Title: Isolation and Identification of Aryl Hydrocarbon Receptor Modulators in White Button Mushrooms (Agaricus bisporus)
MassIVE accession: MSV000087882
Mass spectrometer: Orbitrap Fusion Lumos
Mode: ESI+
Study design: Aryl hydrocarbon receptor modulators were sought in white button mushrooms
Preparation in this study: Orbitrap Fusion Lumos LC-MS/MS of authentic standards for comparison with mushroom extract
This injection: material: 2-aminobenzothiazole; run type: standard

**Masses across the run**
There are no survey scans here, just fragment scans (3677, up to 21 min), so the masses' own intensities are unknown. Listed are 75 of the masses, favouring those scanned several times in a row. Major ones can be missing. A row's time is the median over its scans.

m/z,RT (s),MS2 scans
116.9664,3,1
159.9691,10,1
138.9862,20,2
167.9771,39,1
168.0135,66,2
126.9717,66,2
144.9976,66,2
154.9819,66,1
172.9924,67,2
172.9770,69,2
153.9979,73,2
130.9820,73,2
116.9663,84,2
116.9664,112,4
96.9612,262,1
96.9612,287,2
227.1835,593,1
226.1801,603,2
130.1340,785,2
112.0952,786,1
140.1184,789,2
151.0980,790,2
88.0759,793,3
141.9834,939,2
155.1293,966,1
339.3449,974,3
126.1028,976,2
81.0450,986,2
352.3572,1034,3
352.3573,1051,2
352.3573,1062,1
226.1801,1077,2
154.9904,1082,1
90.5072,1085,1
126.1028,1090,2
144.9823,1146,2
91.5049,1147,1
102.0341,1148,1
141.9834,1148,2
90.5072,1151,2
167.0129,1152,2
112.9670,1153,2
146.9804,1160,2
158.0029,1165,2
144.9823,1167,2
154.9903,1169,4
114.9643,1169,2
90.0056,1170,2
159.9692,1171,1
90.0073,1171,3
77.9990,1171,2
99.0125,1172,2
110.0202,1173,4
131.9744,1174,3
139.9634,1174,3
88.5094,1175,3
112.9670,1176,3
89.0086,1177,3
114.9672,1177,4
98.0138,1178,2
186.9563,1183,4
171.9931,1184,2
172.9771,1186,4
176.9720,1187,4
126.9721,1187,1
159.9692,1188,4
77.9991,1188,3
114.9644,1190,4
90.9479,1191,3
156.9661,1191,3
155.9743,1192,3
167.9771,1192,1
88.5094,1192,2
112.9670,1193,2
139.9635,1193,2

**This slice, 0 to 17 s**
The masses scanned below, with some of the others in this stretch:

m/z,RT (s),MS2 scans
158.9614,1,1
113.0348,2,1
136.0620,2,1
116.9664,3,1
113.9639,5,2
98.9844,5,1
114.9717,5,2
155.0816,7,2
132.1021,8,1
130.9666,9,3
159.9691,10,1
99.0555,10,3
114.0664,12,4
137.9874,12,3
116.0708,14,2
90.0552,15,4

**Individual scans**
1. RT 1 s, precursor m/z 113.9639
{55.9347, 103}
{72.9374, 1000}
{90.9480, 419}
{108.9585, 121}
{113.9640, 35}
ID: Reads as iron adduct ion (FeC2H4NO+).

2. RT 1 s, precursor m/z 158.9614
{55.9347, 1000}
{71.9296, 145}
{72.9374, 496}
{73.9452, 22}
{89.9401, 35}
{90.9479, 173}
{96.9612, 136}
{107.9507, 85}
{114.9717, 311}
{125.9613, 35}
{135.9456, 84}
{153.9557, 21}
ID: Likely salt cluster ion.

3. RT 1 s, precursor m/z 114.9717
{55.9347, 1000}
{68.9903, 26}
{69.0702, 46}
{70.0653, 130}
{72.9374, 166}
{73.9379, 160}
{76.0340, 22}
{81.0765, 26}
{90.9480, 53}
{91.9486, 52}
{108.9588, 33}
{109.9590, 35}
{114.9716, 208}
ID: Likely inorganic or metal-containing ion.

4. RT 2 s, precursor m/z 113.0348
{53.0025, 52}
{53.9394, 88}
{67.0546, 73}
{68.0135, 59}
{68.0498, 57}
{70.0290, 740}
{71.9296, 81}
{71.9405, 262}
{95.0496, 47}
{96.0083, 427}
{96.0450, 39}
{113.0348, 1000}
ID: [M+H]+ of C4H4N2O2, probably Uracil, O=c1cc[nH]c(=O)[nH]1. Class: Diazines.
Chance of each structure for C4H4N2O2 [M+H]+:
- Uracil, O=c1cc[nH]c(=O)[nH]1, p=72%
- 4-iminooxazin-3-one, N=c1cco[nH]c1=O, p=4%
- something else, p=24%
Annotated peaks:
- 53.0025 C3HO+ loss of CH4N2O
- 68.0135 C3H2NO+ loss of CH3NO
- 70.0290 C3H4NO+ loss of HNCO
- 96.0083 C4H2NO2+ loss of NH3
- 113.0348 C4H5N2O2+ (precursor)

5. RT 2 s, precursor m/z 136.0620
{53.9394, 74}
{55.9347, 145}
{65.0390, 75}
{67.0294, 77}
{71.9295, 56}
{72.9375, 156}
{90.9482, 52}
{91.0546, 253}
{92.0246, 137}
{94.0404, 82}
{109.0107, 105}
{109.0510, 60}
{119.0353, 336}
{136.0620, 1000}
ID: Composition C5H6N5+; not identified further.

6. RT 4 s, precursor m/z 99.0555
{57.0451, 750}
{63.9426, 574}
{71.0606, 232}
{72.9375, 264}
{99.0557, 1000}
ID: Best ion formula, uncertain: C4H7N2O+.
Annotated peaks:
- 57.0451 C2H5N2+ loss of C2H2O
- 71.0606 C3H7N2+ loss of CO
- 99.0557 C4H7N2O+ (precursor)

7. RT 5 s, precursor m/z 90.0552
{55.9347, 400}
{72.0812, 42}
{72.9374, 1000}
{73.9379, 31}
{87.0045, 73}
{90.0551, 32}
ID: Best ion formula, uncertain: C3H8NO2+. Some main peaks are unassigned, so the spectrum may be mixed.

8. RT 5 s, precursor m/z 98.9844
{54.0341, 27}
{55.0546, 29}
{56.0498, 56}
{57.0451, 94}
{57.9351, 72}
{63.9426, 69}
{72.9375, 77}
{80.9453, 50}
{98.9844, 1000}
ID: Likely inorganic or metal-containing ion. A better scan would help confirm this.

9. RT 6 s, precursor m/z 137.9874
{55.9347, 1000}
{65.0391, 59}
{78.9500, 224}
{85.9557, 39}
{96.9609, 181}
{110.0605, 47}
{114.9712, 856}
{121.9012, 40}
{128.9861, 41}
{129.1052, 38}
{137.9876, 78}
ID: Likely inorganic or metal-containing ion.

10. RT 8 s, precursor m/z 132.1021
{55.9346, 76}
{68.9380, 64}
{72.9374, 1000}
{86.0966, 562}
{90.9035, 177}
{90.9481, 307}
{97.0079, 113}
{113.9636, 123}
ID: Composition C6H14NO2+; not identified further. Some main peaks are unassigned, so the spectrum may be mixed.

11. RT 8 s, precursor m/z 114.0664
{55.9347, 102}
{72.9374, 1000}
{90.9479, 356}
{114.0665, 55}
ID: Best ion formula, uncertain: C4H8N3O+. A better scan would help confirm this. Some main peaks are unassigned, so the spectrum may be mixed.

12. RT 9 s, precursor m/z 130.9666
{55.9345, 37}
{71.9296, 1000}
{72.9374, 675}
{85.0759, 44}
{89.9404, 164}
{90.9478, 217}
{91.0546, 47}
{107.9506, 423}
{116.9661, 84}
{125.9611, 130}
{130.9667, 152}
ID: Likely inorganic or metal-containing ion.

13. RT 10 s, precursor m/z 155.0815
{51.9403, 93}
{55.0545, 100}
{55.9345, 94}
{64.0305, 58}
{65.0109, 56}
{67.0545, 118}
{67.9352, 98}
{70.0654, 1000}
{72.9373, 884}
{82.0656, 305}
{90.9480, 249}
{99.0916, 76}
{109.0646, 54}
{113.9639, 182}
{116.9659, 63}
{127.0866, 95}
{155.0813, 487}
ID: [M+H]+ of C7H10N2O2; probably Cyclo-prolylglycine, O=C1NCC(=O)N2CCCC12 or a near isomer. Class: Carboxylic acids and derivatives.
Annotated peaks:
- 55.0545 C4H7+ loss of C3H4N2O2
- 67.0545 C5H7+ loss of C2H4N2O2
- 70.0654 C4H8N+ loss of C3H3NO2
- 82.0656 C5H8N+ loss of C2H3NO2
- 99.0916 C5H11N2+ loss of C2O2
- 127.0866 C6H11N2O+ loss of CO
- 155.0813 C7H11N2O2+ (precursor)

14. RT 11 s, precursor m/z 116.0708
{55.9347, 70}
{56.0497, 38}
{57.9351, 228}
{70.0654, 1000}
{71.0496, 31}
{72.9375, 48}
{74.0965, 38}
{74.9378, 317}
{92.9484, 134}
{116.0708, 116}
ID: [M+H]+ of C5H9NO2; probably Proline, O=C(O)C1CCCN1 or a near isomer. Class: Carboxylic acids and derivatives.
Chance of each structure for C5H9NO2 [M+H]+:
- Proline, O=C(O)C1CCCN1, p=38%
- 2-(prop-1-enylamino)acetic acid, CC=CNCC(=O)O, p=3%
- something else, p=59%
Annotated peaks:
- 70.0654 C4H8N+ loss of CH2O2
- 116.0708 C5H10NO2+ (precursor)

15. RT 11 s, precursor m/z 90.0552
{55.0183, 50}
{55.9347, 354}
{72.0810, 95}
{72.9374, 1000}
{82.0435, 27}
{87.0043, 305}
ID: Best ion formula, uncertain: C3H8NO2+. Some main peaks are unassigned, so the spectrum may be mixed.

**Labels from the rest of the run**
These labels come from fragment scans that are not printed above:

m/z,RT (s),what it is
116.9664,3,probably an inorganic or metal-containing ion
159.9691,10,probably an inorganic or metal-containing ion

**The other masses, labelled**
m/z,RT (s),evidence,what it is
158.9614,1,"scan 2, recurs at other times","probably a salt cluster ion (perhaps background, or a peak's tail)"
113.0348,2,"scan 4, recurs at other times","likely Uracil, C4H4N2O2 [M+H]+ (perhaps background, or a peak's tail)"
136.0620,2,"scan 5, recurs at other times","probably C5H6N5+ (perhaps background, or a peak's tail)"
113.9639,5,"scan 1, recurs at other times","probably an iron adduct ion (perhaps background, or a peak's tail)"
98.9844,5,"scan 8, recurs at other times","probably an inorganic or metal-containing ion (perhaps background, or a peak's tail)"
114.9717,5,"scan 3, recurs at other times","probably an inorganic or metal-containing ion (perhaps background, or a peak's tail)"
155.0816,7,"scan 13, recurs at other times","likely Cyclo-prolylglycine or an isomer, C7H10N2O2 [M+H]+ (perhaps background, or a peak's tail)"
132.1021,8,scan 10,probably C6H14NO2+ (the spectrum may be mixed)
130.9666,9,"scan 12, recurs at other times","probably an inorganic or metal-containing ion (perhaps background, or a peak's tail)"
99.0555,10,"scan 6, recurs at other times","tentatively C4H7N2O+ (perhaps background, or a peak's tail)"
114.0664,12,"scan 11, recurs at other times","tentatively C4H8N3O+ (the spectrum may be mixed) (perhaps background, or a peak's tail)"
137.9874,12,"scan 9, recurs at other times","probably an inorganic or metal-containing ion (perhaps background, or a peak's tail)"
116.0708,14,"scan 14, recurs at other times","likely Proline or an isomer, C5H9NO2 [M+H]+ (perhaps background, or a peak's tail)"
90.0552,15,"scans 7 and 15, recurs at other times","tentatively C3H8NO2+ (the spectrum may be mixed) (perhaps background, or a peak's tail)"